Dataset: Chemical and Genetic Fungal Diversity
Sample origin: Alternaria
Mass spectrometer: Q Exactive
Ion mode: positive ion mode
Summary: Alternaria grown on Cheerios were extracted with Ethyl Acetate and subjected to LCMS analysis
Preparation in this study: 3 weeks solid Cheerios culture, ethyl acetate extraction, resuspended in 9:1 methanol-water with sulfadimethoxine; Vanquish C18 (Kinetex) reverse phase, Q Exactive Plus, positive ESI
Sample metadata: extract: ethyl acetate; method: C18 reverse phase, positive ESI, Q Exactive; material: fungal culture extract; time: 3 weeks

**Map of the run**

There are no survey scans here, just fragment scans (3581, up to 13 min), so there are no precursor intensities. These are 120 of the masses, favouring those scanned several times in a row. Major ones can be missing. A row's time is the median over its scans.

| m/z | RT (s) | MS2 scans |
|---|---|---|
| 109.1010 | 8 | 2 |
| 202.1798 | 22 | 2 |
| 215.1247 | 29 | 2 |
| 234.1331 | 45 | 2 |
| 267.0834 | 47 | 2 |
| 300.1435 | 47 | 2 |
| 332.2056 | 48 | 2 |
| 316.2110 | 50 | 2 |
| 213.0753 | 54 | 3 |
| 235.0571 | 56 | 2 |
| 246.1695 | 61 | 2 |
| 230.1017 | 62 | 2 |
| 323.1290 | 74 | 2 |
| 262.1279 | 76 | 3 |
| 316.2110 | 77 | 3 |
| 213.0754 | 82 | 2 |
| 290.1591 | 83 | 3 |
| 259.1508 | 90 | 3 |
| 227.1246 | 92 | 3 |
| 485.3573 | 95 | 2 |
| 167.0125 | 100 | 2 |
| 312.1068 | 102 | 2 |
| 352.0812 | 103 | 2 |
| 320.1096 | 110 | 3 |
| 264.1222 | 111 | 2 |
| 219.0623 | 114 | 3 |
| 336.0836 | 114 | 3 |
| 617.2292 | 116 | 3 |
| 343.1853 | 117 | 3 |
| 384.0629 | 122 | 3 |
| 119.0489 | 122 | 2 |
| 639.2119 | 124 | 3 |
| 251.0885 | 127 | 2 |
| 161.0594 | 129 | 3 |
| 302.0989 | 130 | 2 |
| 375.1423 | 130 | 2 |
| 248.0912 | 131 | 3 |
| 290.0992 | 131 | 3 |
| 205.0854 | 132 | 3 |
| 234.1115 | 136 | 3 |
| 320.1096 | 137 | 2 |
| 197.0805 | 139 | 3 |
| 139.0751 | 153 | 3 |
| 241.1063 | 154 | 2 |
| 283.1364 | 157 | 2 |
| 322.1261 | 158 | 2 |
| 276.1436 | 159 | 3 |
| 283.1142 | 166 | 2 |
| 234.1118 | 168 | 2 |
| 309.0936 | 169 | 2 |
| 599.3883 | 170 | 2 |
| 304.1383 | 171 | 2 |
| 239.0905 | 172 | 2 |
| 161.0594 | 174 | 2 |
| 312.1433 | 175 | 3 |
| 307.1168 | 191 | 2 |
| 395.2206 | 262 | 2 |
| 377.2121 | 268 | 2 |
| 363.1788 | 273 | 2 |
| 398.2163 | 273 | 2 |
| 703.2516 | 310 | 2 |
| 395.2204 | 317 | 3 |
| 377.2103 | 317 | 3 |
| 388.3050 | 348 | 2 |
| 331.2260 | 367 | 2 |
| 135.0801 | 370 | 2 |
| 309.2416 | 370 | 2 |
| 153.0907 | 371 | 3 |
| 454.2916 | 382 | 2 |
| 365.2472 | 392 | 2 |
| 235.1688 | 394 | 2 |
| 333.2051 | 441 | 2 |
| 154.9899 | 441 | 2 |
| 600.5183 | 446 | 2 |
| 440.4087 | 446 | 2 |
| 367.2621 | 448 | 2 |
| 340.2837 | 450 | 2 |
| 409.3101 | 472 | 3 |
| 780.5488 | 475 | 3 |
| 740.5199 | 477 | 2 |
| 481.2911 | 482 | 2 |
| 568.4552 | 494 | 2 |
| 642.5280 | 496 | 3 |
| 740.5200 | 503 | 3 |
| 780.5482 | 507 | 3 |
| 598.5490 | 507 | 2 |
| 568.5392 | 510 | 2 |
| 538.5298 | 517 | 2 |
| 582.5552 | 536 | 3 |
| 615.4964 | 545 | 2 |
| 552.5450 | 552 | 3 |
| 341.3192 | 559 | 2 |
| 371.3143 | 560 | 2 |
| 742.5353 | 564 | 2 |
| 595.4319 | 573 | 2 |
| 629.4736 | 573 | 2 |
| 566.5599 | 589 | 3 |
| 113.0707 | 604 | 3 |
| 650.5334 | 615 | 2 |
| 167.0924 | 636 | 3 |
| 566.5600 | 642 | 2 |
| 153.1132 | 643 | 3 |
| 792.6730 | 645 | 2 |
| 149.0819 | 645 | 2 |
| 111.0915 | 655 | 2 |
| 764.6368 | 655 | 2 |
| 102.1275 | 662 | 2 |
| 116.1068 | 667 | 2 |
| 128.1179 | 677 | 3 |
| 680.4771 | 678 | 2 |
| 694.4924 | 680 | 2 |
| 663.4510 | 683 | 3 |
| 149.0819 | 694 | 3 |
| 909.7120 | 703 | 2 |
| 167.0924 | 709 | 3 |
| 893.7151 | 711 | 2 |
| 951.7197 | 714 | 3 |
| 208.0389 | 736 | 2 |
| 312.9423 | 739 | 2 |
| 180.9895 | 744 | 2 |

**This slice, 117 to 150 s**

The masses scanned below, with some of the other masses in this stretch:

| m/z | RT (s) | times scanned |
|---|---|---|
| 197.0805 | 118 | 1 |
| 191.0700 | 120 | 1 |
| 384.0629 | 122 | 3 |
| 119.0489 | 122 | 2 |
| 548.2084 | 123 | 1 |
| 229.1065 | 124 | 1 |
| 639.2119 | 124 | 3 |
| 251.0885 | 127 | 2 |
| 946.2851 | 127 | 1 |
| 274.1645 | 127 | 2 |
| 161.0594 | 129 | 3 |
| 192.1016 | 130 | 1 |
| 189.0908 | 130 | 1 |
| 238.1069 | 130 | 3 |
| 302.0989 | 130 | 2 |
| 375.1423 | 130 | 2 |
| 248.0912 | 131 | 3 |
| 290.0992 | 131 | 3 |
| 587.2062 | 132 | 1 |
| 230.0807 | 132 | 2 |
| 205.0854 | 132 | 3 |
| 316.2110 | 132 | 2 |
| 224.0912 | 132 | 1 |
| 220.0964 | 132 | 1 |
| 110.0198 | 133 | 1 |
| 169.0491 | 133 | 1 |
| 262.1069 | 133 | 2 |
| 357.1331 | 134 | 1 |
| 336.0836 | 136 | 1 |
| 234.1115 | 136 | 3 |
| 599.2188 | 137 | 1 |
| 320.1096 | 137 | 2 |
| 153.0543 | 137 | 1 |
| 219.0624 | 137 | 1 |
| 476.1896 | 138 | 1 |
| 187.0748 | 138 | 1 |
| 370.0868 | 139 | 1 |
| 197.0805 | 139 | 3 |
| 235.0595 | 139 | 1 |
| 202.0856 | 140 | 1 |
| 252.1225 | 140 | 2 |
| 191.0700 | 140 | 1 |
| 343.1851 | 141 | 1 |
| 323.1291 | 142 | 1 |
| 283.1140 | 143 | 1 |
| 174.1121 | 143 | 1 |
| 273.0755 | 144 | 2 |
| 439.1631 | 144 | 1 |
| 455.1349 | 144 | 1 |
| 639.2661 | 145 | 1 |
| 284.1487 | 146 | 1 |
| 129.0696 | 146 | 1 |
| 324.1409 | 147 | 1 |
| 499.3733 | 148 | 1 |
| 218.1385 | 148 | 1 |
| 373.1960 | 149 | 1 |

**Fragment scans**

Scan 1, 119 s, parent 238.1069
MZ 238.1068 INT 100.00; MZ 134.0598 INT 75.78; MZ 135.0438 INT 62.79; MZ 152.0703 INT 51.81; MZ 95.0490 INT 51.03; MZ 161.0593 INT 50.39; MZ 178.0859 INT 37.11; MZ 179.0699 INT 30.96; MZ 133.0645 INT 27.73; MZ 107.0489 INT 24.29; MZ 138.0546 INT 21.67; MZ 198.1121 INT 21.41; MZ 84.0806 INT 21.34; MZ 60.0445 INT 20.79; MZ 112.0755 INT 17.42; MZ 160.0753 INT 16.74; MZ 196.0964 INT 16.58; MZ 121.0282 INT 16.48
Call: The ion is C12H16NO4+. Estimated probability 0.99.
Assigned peaks: 60.0445 C2H6NO+; 84.0806 C5H10N+; 95.0490 C6H7O+; 107.0489 C7H7O+; 112.0755 C6H10NO+; 121.0282 C7H5O2+; 133.0645 C9H9O+; 134.0598 C8H8NO+; 135.0438 C8H7O2+; 138.0546 C7H8NO2+; 152.0703 C8H10NO2+ loss of C4H6O2; 160.0753 C10H10NO+ loss of C2H6O3; 161.0593 C10H9O2+ loss of C2H7NO2; 178.0859 C10H12NO2+ loss of C2H4O2; 179.0699 C10H11O3+ loss of C2H5NO; 196.0964 C10H14NO3+ loss of C2H2O; 238.1068 C12H16NO4+ (precursor)

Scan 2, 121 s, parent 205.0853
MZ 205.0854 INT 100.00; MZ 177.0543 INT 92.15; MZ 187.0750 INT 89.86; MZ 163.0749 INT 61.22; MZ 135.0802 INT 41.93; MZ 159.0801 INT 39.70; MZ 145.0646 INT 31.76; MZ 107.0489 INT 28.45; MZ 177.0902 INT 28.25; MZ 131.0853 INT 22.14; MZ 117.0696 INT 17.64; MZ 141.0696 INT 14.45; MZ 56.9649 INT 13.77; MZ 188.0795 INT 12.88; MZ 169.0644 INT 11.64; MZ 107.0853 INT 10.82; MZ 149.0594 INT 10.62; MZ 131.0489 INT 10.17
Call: The ion is C12H13O3+. Estimated probability 1.00.
Assigned peaks: 107.0489 C7H7O+ loss of C5H6O2; 107.0853 C8H11+ loss of C4H2O3; 117.0696 C9H9+ loss of C3H4O3; 131.0489 C9H7O+ loss of C3H6O2; 131.0853 C10H11+ loss of C2H2O3; 135.0802 C9H11O+ loss of C3H2O2; 141.0696 C11H9+ loss of CH2O2 + H2O; 145.0646 C10H9O+ loss of C2H4O2; 149.0594 C9H9O2+ loss of C3H4O; 159.0801 C11H11O+ loss of CH2O2; 163.0749 C10H11O2+ loss of C2H2O; 169.0644 C12H9O+ loss of 2 H2O; 177.0543 C10H9O3+ loss of C2H4; 177.0902 C11H13O2+ loss of CO; 187.0750 C12H11O2+ loss of H2O; 205.0854 C12H13O3+ (precursor)

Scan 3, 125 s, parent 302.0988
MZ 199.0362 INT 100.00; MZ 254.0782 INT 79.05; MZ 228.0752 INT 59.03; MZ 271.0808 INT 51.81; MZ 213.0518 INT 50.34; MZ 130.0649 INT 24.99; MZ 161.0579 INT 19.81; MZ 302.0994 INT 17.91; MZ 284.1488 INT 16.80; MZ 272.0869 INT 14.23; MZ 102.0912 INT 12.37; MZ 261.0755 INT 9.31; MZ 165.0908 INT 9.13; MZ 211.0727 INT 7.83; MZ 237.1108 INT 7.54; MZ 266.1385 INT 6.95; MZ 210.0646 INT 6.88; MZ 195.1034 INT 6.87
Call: Ion C14H17NNaO5+, likely [M+Na]+ of C14H17NO5; structure open. Estimated probability 0.96.
Assigned peaks: 102.0912 C5H12NO+; 130.0649 C9H8N+; 161.0579 C8H10NaO2+; 165.0908 C10H13O2+; 199.0362 C10H8NaO3+; 211.0727 C12H12NaO2+ loss of C2H5NO3; 213.0518 C11H10NaO3+ loss of C3H7NO2; 228.0752 C12H13NaO3+•; 237.1108 C13H17O4+ loss of CNNaO; 254.0782 C13H13NNaO3+ loss of CH4O2; 261.0755 C14H13O5+; 271.0808 C13H14NNaO4+•; 302.0994 C14H17NNaO5+ (precursor)
Candidates for C14H17NO5 [M+Na]+, with the chance of each: C=C1C(O)C2(C(=O)N1OC)C(=CCC)C=CC(=O)C2O 0.24; CCC=C1C=CC(=O)C(O)C12C(=O)N(OC)C1(C)OC21 0.08; C=C1C2OC3(O)CC4OC3C2(C(=O)N1OC)C4C=CC 0.03; something else 0.65

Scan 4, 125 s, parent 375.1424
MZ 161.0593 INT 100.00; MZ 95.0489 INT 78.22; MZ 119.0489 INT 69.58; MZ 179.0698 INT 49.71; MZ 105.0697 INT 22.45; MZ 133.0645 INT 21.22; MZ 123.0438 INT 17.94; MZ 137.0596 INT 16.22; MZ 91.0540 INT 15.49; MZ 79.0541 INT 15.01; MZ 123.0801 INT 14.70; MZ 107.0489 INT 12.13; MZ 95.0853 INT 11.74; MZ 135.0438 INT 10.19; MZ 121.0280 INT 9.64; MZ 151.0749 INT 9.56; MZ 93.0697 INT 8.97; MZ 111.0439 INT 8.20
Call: Ion formula probably C20H23O7+. Estimated probability 0.81.
Assigned peaks: 79.0541 C6H7+; 91.0540 C7H7+; 93.0697 C7H9+; 95.0489 C6H7O+; 95.0853 C7H11+; 105.0697 C8H9+; 107.0489 C7H7O+; 111.0439 C6H7O2+; 119.0489 C8H7O+; 121.0280 C7H5O2+; 123.0438 C7H7O2+; 123.0801 C8H11O+; 133.0645 C9H9O+; 135.0438 C8H7O2+; 137.0596 C8H9O2+; 151.0749 C9H11O2+; 161.0593 C10H9O2+; 179.0698 C10H11O3+

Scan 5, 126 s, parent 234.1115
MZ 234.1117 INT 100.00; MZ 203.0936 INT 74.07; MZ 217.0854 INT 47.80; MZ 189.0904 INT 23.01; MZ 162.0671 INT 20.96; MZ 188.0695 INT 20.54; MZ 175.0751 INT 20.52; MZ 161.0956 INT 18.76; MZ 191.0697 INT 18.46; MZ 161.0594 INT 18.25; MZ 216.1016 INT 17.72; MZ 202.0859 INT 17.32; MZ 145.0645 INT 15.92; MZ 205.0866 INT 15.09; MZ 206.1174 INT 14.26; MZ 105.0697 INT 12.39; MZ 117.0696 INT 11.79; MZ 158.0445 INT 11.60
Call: The ion is C13H16NO3+. Estimated probability 0.98.
Assigned peaks: 105.0697 C8H9+; 117.0696 C9H9+; 145.0645 C10H9O+ loss of C3H7NO2; 161.0594 C10H9O2+ loss of C3H7NO; 161.0956 C11H13O+ loss of C2H3NO2; 162.0671 C10H10O2+•; 175.0751 C11H11O2+ loss of C2H5NO; 188.0695 C11H10NO2+ loss of C2H6O; 189.0904 C12H13O2+ loss of CH3NO; 191.0697 C11H11O3+ loss of C2H5N; 202.0859 C12H12NO2+ loss of CH4O; 203.0936 C12H13NO2+•; 206.1174 C12H16NO2+ loss of CO; 216.1016 C13H14NO2+ loss of H2O; 217.0854 C13H13O3+ loss of NH3; 234.1117 C13H16NO3+ (precursor)

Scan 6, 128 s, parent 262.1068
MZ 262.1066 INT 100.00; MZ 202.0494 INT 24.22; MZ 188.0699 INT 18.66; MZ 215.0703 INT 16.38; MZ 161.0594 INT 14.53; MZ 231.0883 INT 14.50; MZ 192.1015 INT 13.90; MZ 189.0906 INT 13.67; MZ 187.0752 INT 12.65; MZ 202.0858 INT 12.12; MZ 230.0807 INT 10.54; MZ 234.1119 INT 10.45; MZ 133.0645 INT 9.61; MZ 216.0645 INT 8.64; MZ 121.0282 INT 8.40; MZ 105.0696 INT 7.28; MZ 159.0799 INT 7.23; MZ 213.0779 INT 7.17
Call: The ion is C14H16NO4+. Estimated probability 0.98.
Assigned peaks: 105.0696 C8H9+; 121.0282 C7H5O2+; 133.0645 C9H9O+; 159.0799 C11H11O+; 161.0594 C10H9O2+; 187.0752 C12H11O2+ loss of C2H5NO2; 188.0699 C11H10NO2+ loss of C3H6O2; 189.0906 C12H13O2+ loss of C2H3NO2; 192.1015 C11H14NO2+ loss of C3H2O2; 202.0494 C11H8NO3+ loss of C3H8O; 202.0858 C12H12NO2+ loss of C2H4O2; 213.0779 C13H11NO2+•; 215.0703 C13H11O3+ loss of CH5NO; 216.0645 C12H10NO3+ loss of C2H6O; 230.0807 C13H12NO3+ loss of CH4O; 231.0883 C13H13NO3+•; 234.1119 C13H16NO3+ loss of CO; 262.1066 C14H16NO4+ (precursor)
Candidates for C14H17NO5 [M+H-H2O]+, with the chance of each: C=C1C(O)C2(C(=O)N1OC)C(=CCC)C=CC(=O)C2O 0.12; CCC=C1C=CC(=O)C(O)C12C(=O)N(OC)C1(C)OC21 0.03; something else 0.85

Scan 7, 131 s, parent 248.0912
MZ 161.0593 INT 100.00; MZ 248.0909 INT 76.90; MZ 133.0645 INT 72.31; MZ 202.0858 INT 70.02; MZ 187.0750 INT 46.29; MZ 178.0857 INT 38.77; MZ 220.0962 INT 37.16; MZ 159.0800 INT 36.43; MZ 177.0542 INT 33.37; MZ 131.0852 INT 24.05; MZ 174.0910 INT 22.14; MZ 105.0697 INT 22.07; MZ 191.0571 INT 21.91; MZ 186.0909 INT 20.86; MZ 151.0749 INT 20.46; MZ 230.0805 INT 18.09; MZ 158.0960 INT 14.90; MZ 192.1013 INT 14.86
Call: The ion is C13H14NO4+. Estimated probability 0.98.
Assigned peaks: 105.0697 C8H9+; 131.0852 C10H11+; 133.0645 C9H9O+; 151.0749 C9H11O2+ loss of C4H3NO2; 158.0960 C11H12N+ loss of C2H2O4; 159.0800 C11H11O+ loss of C2H3NO3; 161.0593 C10H9O2+ loss of C3H5NO2; 174.0910 C11H12NO+ loss of C2H2O3; 177.0542 C10H9O3+ loss of C3H5NO; 178.0857 C10H12NO2+ loss of C3H2O2; 186.0909 C12H12NO+ loss of CH2O3; 187.0750 C12H11O2+ loss of CH3NO2; 191.0571 C10H9NO3+•; 192.1013 C11H14NO2+ loss of C2O2; 202.0858 C12H12NO2+ loss of CH2O2; 220.0962 C12H14NO3+ loss of CO; 230.0805 C13H12NO3+ loss of H2O; 248.0909 C13H14NO4+ (precursor)

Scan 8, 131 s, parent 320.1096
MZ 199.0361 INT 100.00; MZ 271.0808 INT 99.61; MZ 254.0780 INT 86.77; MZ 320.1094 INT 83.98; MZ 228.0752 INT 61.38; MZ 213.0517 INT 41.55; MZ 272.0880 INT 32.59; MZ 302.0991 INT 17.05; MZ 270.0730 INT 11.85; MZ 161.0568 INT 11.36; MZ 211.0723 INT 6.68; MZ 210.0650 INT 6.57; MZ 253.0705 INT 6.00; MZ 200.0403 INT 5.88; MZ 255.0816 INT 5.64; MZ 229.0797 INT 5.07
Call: Ion C14H19NNaO6+, likely [M+Na]+ of C14H19NO6; structure open. Estimated probability 0.81.
Assigned peaks: 161.0568 C8H10NaO2+; 199.0361 C10H8NaO3+; 211.0723 C12H12NaO2+; 213.0517 C11H10NaO3+; 228.0752 C12H13NaO3+•; 253.0705 C12H13O6+ loss of C2H6NNa; 272.0880 C13H15NNaO4+ loss of CH4O2; 302.0991 C14H17NNaO5+ loss of H2O; 320.1094 C14H19NNaO6+ (precursor)

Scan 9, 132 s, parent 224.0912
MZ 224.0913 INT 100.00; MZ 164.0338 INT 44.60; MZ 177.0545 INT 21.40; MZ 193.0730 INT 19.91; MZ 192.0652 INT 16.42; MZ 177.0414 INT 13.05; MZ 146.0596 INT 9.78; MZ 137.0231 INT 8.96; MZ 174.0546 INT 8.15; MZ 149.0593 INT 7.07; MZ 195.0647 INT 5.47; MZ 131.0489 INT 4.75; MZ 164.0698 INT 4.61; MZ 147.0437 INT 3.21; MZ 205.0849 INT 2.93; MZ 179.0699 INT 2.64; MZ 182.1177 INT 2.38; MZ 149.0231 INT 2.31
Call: The ion is C11H14NO4+. Estimated probability 0.98.
Assigned peaks: 131.0489 C9H7O+ loss of C2H7NO3; 137.0231 C7H5O3+ loss of C4H9NO; 146.0596 C9H8NO+ loss of C2H6O3; 147.0437 C9H7O2+ loss of C2H7NO2; 149.0231 C8H5O3+ loss of C3H9NO; 149.0593 C9H9O2+ loss of C2H5NO2; 164.0338 C8H6NO3+ loss of C3H8O; 164.0698 C9H10NO2+ loss of C2H4O2; 174.0546 C10H8NO2+; 177.0414 C9H7NO3+•; 177.0545 C10H9O3+ loss of CH5NO; 179.0699 C10H11O3+ loss of CH3NO; 192.0652 C10H10NO3+ loss of CH4O; 193.0730 C10H11NO3+•; 195.0647 C10H11O4+ loss of CH3N; 224.0913 C11H14NO4+ (precursor)

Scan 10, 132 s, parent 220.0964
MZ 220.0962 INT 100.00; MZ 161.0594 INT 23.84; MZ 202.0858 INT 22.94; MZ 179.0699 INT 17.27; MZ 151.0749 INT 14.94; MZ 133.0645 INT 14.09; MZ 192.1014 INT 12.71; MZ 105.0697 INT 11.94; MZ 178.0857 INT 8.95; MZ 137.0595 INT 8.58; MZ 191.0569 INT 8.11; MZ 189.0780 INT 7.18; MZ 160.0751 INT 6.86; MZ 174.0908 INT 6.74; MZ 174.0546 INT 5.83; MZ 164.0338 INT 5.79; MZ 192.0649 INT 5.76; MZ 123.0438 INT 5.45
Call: The ion is C12H14NO3+. Estimated probability 0.99.
Assigned peaks: 105.0697 C8H9+; 123.0438 C7H7O2+ loss of C5H7NO; 133.0645 C9H9O+ loss of C3H5NO2; 137.0595 C8H9O2+ loss of C4H5NO; 151.0749 C9H11O2+ loss of C3H3NO; 160.0751 C10H10NO+ loss of C2H4O2; 161.0594 C10H9O2+ loss of C2H5NO; 164.0338 C8H6NO3+ loss of C4H8; 174.0546 C10H8NO2+ loss of C2H6O; 174.0908 C11H12NO+ loss of CH2O2; 178.0857 C10H12NO2+ loss of C2H2O; 179.0699 C10H11O3+ loss of C2H3N; 189.0780 C11H11NO2+•; 191.0569 C10H9NO3+•; 192.0649 C10H10NO3+ loss of C2H4; 192.1014 C11H14NO2+ loss of CO; 202.0858 C12H12NO2+ loss of H2O; 220.0962 C12H14NO3+ (precursor)

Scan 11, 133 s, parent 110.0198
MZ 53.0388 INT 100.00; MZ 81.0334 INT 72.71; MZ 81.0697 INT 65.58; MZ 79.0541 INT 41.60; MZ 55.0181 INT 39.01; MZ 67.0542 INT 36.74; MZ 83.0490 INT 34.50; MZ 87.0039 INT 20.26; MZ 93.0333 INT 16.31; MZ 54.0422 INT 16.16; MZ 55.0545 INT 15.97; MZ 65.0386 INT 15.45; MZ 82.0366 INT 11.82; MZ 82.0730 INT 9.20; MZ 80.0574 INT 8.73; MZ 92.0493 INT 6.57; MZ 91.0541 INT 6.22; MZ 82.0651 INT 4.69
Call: Small ions: 65.0386 C5H5+, 55.0181 C3H3O+. No confident formula. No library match.

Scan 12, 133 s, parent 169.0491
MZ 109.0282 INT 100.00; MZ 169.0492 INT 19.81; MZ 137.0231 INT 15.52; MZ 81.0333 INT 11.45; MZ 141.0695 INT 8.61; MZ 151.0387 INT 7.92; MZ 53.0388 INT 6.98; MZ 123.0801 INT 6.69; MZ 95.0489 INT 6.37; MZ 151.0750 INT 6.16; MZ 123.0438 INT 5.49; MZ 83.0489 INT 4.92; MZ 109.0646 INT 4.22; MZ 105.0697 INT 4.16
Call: The ion is C8H9O4+. Estimated probability 1.00.
Assigned peaks: 53.0388 C4H5+; 81.0333 C5H5O+ loss of C3H4O3; 83.0489 C5H7O+ loss of C3H2O3; 95.0489 C6H7O+ loss of C2H2O3; 109.0282 C6H5O2+ loss of C2H4O2; 123.0438 C7H7O2+ loss of CH2O2; 137.0231 C7H5O3+ loss of CH4O; 151.0387 C8H7O3+ loss of H2O; 169.0492 C8H9O4+ (precursor)

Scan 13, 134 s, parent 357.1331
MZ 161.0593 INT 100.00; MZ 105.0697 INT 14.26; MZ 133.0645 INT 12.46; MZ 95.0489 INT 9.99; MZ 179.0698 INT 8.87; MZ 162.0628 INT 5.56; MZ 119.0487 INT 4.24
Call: The ion is C20H21O6+. Estimated probability 1.00.
Assigned peaks: 95.0489 C6H7O+; 105.0697 C8H9+; 119.0487 C8H7O+; 133.0645 C9H9O+; 161.0593 C10H9O2+; 179.0698 C10H11O3+

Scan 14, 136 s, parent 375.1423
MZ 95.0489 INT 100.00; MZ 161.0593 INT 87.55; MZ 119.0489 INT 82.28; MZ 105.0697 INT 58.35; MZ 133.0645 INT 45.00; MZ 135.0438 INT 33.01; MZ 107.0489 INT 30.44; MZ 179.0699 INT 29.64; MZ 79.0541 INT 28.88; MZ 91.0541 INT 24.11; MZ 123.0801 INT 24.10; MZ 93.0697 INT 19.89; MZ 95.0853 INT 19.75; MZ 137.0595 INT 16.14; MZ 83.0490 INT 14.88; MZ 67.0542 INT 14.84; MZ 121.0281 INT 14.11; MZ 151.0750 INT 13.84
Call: Ion formula probably C20H23O7+. Estimated probability 0.81.
Assigned peaks: 67.0542 C5H7+; 79.0541 C6H7+; 83.0490 C5H7O+; 91.0541 C7H7+; 93.0697 C7H9+; 95.0489 C6H7O+; 95.0853 C7H11+; 105.0697 C8H9+; 107.0489 C7H7O+; 119.0489 C8H7O+; 121.0281 C7H5O2+; 123.0801 C8H11O+; 133.0645 C9H9O+; 135.0438 C8H7O2+; 137.0595 C8H9O2+; 151.0750 C9H11O2+; 161.0593 C10H9O2+; 179.0699 C10H11O3+

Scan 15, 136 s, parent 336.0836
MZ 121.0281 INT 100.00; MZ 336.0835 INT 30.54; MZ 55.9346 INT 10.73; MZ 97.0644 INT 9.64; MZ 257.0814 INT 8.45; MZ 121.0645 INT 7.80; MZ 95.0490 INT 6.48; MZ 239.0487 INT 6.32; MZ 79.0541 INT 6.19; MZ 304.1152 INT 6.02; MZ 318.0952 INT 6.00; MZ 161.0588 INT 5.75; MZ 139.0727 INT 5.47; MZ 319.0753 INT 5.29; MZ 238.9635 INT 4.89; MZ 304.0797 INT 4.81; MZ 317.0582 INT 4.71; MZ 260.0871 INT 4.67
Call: Appears at about the same time as scan 8, and the two masses fit one molecule, C14H19NO6, as [M+Na]+ there and [M+K]+ here. So this ion is probably C14H19KNO6+.
Assigned peaks: 79.0541 C6H7+; 95.0490 C6H7O+; 97.0644 C6H9O+; 121.0281 C7H5O2+; 121.0645 C8H9O+; 161.0588 C10H9O2+; 336.0835 C14H19KNO6+ (precursor)

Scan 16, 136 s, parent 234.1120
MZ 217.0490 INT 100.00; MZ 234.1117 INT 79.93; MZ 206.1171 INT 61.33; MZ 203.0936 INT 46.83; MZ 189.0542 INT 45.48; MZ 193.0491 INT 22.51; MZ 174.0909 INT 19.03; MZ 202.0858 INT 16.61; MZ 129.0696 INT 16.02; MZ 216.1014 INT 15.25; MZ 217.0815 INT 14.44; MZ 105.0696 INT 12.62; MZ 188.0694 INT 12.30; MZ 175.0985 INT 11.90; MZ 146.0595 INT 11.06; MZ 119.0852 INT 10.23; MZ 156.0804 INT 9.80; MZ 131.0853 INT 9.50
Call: The ion is C13H16NO3+. Estimated probability 0.97.
Assigned peaks: 105.0696 C8H9+; 119.0852 C9H11+; 129.0696 C10H9+; 131.0853 C10H11+; 146.0595 C9H8NO+ loss of C4H8O2; 156.0804 C11H10N+ loss of C2H6O3; 174.0909 C11H12NO+ loss of C2H4O2; 175.0985 C11H13NO+•; 188.0694 C11H10NO2+ loss of C2H6O; 189.0542 C11H9O3+ loss of C2H7N; 202.0858 C12H12NO2+ loss of CH4O; 203.0936 C12H13NO2+•; 206.1171 C12H16NO2+ loss of CO; 216.1014 C13H14NO2+ loss of H2O; 234.1117 C13H16NO3+ (precursor)

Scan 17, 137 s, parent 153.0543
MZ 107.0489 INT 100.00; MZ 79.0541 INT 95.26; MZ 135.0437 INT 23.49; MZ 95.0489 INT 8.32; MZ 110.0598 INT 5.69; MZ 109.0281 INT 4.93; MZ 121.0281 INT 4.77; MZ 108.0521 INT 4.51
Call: Ion C8H9O3+, likely [M+H]+ of C8H8O3; structure open. Estimated probability 0.96.
Assigned peaks: 79.0541 C6H7+ loss of C2H2O3; 95.0489 C6H7O+ loss of C2H2O2; 107.0489 C7H7O+ loss of CH2O2; 109.0281 C6H5O2+ loss of C2H4O; 121.0281 C7H5O2+ loss of CH4O; 135.0437 C8H7O2+ loss of H2O
Candidates for C8H8O3 [M+H]+, with the chance of each: 6,8a-dihydro-4aH-pyrano[3,2-b]pyran-2-one, O=C1C=CC2OCC=CC2O1 0.06; CC1OC1C=C1C=CC(=O)O1 (in silico) 0.06; 5-[(E)-4-hydroxybut-2-enylidene]furan-2-one, O=C1C=CC(=CC=CCO)O1 0.03; something else 0.85

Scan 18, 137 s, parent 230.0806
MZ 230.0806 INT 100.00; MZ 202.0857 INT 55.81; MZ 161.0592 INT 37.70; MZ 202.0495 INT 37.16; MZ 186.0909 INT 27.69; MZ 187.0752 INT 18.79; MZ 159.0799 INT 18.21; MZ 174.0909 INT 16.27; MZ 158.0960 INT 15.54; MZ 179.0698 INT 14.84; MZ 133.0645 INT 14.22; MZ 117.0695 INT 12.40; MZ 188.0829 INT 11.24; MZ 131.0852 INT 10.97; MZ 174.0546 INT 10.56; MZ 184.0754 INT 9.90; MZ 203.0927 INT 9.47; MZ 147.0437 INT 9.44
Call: The ion is C13H12NO3+. Possibly formed in the source. Estimated probability 0.99.
Assigned peaks: 117.0695 C9H9+; 131.0852 C10H11+ loss of C3HNO3; 133.0645 C9H9O+ loss of C4H3NO2; 147.0437 C9H7O2+ loss of C4H5NO; 158.0960 C11H12N+ loss of C2O3; 159.0799 C11H11O+ loss of C2HNO2; 161.0592 C10H9O2+ loss of C3H3NO; 174.0546 C10H8NO2+ loss of C3H4O; 174.0909 C11H12NO+ loss of C2O2; 184.0754 C12H10NO+ loss of CH2O2; 186.0909 C12H12NO+ loss of CO2; 187.0752 C12H11O2+ loss of HNCO; 188.0829 C12H12O2+•; 202.0495 C11H8NO3+ loss of C2H4; 202.0857 C12H12NO2+ loss of CO; 230.0806 C13H12NO3+ (precursor)

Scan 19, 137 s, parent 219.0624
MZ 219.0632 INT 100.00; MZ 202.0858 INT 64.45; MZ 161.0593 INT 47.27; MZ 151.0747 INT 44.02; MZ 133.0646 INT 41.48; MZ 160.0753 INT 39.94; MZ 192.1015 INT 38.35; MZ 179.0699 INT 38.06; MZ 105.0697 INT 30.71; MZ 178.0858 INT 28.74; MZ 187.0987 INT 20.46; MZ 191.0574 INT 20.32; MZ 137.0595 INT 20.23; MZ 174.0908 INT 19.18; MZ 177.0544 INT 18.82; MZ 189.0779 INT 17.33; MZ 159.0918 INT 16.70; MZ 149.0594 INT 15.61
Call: Ion formula probably C10H12NaO4+. A better scan would help confirm this.

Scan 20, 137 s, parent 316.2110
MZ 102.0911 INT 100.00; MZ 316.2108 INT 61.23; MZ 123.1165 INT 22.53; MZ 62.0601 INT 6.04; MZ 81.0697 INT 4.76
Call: Ion C16H30NO5+, likely [M+H]+ of C16H29NO5; structure open. Estimated probability 0.91. Likely class: Fatty Acyls.
Assigned peaks: 62.0601 C2H8NO+; 81.0697 C6H9+; 102.0911 C5H12NO+; 123.1165 C9H15+; 316.2108 C16H30NO5+ (precursor)
Candidates for C16H29NO5 [M+H]+, with the chance of each: COC(=O)CCC(=O)OCCN1C(C)(C)CC(O)CC1(C)C 0.11; CC1(C)CC(OC(=O)CCCC(=O)O)CC(C)(C)N1CCO (in silico) 0.03; COC(=O)CCC(=O)OC1CC(C)(C)N(CCO)C(C)(C)C1 (in silico) 0.03; something else 0.83

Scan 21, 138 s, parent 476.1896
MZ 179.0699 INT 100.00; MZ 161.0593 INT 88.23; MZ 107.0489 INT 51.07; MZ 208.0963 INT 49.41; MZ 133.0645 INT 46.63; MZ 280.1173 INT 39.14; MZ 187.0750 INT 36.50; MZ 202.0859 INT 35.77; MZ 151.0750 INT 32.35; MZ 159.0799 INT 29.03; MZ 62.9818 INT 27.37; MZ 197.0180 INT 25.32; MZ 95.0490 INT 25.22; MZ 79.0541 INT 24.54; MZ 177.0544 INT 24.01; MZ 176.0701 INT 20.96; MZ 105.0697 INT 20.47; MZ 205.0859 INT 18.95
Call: Ion formula probably C24H30NO9+. Estimated probability 0.61.
Assigned peaks: 79.0541 C6H7+; 95.0490 C6H7O+; 105.0697 C8H9+; 107.0489 C7H7O+; 133.0645 C9H9O+; 151.0750 C9H11O2+; 159.0799 C11H11O+; 161.0593 C10H9O2+; 176.0701 C10H10NO2+; 177.0544 C10H9O3+; 179.0699 C10H11O3+; 187.0750 C12H11O2+; 202.0859 C12H12NO2+; 205.0859 C12H13O3+; 208.0963 C11H14NO3+; 280.1173 C14H18NO5+

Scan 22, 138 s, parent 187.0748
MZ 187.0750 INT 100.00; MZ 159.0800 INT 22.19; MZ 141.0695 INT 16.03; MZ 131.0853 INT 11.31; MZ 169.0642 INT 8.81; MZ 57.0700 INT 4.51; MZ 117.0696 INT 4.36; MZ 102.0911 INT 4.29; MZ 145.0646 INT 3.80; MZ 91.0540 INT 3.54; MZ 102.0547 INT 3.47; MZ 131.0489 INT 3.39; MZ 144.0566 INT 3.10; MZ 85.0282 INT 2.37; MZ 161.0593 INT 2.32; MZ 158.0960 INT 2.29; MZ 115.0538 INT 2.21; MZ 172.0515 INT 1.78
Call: The ion is C12H11O2+. Estimated probability 1.00.
Assigned peaks: 85.0282 C4H5O2+; 91.0540 C7H7+ loss of C5H4O2; 115.0538 C9H7+ loss of C3H4O2; 117.0696 C9H9+ loss of C3H2O2; 131.0489 C9H7O+ loss of C3H4O; 131.0853 C10H11+ loss of C2O2; 141.0695 C11H9+ loss of CH2O2; 144.0566 C10H8O+•; 145.0646 C10H9O+ loss of C2H2O; 159.0800 C11H11O+ loss of CO; 161.0593 C10H9O2+ loss of C2H2; 169.0642 C12H9O+ loss of H2O; 187.0750 C12H11O2+ (precursor)

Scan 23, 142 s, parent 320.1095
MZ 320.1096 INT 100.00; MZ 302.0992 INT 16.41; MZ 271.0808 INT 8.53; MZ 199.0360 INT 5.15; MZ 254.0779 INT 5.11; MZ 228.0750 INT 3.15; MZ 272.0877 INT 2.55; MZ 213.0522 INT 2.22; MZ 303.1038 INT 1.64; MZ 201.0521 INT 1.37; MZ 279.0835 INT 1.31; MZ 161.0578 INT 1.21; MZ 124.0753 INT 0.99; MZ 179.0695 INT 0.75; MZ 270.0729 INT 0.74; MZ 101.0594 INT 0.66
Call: Ion C14H19NNaO6+, likely [M+Na]+ of C14H19NO6; structure open. Estimated probability 0.86.
Assigned peaks: 101.0594 C5H9O2+; 124.0753 C7H10NO+; 161.0578 C8H10NaO2+; 179.0695 C10H11O3+; 199.0360 C10H8NaO3+; 201.0521 C10H10NaO3+; 213.0522 C11H10NaO3+; 228.0750 C12H13NaO3+•; 279.0835 C12H16NaO6+ loss of C2H3N; 302.0992 C14H17NNaO5+ loss of H2O; 320.1096 C14H19NNaO6+ (precursor)
Candidates for C14H19NO6 [M+Na]+, with the chance of each: CC=CC1C=CC(=O)C(O)C12C(=O)N(OC)C(C)(O)C2O 0.10; something else 0.90

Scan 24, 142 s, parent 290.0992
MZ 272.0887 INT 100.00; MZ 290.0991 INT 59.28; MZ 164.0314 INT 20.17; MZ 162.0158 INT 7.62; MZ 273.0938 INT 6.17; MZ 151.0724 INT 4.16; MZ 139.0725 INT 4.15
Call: Ion C13H17NNaO5+, likely [M+Na]+ of C13H17NO5; structure open. Estimated probability 0.98.
Assigned peaks: 139.0725 C6H12NaO2+; 151.0724 C7H12NaO2+; 162.0158 C6H5NNaO3+; 164.0314 C6H7NNaO3+; 272.0887 C13H15NNaO4+ loss of H2O; 290.0991 C13H17NNaO5+ (precursor)

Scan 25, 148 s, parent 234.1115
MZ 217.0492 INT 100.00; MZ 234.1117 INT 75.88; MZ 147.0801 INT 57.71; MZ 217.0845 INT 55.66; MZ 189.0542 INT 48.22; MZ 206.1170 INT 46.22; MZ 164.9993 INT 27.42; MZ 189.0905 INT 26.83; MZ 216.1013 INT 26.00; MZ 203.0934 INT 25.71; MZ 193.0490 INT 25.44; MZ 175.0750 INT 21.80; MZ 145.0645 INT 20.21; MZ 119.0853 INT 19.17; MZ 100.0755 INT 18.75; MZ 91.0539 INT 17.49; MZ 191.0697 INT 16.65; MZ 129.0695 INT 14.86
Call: Ion formula probably C13H16NO3+. Estimated probability 0.81.
Assigned peaks: 91.0539 C7H7+; 100.0755 C5H10NO+; 119.0853 C9H11+; 129.0695 C10H9+; 145.0645 C10H9O+ loss of C3H7NO2; 147.0801 C10H11O+ loss of C3H5NO2; 175.0750 C11H11O2+ loss of C2H5NO; 189.0542 C11H9O3+ loss of C2H7N; 189.0905 C12H13O2+ loss of CH3NO; 191.0697 C11H11O3+ loss of C2H5N; 203.0934 C12H13NO2+•; 206.1170 C12H16NO2+ loss of CO; 216.1013 C13H14NO2+ loss of H2O; 217.0845 C13H13O3+ loss of NH3; 234.1117 C13H16NO3+ (precursor)

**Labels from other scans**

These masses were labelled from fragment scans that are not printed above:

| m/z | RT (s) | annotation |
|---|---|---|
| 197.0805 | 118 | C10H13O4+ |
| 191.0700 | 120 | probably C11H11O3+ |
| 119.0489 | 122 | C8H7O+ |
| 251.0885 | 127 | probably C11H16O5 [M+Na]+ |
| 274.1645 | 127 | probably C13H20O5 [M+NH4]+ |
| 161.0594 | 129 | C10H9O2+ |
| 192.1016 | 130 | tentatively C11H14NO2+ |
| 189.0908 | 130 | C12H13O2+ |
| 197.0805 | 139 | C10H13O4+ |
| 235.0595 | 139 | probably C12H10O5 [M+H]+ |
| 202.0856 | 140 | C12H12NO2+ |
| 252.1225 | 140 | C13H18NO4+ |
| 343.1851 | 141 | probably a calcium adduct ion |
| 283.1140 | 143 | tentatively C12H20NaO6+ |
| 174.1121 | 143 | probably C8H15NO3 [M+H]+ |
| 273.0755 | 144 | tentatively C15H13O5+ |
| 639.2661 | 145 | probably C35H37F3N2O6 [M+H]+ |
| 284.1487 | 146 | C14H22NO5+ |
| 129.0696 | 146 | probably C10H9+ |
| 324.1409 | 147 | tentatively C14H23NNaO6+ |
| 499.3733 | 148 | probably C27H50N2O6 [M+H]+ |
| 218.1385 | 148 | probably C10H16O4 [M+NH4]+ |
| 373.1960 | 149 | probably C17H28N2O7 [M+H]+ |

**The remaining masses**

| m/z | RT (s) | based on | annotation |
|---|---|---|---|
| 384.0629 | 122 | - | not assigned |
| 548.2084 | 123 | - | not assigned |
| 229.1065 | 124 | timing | probably [M+H]+ of the molecule that gives 251.0885 (C11H16O5) |
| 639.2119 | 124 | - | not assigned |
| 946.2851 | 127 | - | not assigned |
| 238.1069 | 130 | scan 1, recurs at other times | C12H16NO4+ (perhaps background, or a peak's tail) |
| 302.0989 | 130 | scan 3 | probably C14H17NO5 [M+Na]+ |
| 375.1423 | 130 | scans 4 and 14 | tentatively C20H23O7+ |
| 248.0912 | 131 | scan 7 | C13H14NO4+ |
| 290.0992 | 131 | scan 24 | probably C13H17NO5 [M+Na]+ |
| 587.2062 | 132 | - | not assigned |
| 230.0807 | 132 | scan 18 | C13H12NO3+ |
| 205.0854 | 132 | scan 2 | C12H13O3+ |
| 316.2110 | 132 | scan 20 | probably C16H29NO5 [M+H]+ |
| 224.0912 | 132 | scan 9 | C11H14NO4+ |
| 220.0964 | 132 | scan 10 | C12H14NO3+ |
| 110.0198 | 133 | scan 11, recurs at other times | not assigned (perhaps background, or a peak's tail) |
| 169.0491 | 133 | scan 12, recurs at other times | C8H9O4+ (perhaps background, or a peak's tail) |
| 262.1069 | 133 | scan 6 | C14H16NO4+ |
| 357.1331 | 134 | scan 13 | C20H21O6+ |
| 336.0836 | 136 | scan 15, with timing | probably [M+K]+ of the molecule that gives 320.1096 (C14H19NO6) |
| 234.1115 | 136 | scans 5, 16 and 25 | C13H16NO3+ |
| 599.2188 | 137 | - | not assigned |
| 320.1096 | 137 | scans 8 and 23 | probably C14H19NO6 [M+Na]+ |
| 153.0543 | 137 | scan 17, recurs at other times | probably C8H8O3 [M+H]+ (perhaps background, or a peak's tail) |
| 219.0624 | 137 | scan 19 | tentatively C10H12NaO4+ |
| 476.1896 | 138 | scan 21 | tentatively C24H30NO9+ |
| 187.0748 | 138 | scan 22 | C12H11O2+ |
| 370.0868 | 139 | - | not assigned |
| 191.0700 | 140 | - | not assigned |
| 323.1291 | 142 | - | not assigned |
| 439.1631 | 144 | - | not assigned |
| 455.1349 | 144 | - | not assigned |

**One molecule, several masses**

- At 127 s, 2 masses probably come from one molecule, C11H16O5: 251.0885 [M+Na]+ and 229.1065 [M+H]+.
- At 137 s, 2 masses probably come from one molecule, C14H19NO6: 320.1096 [M+Na]+ and 336.0836 [M+K]+.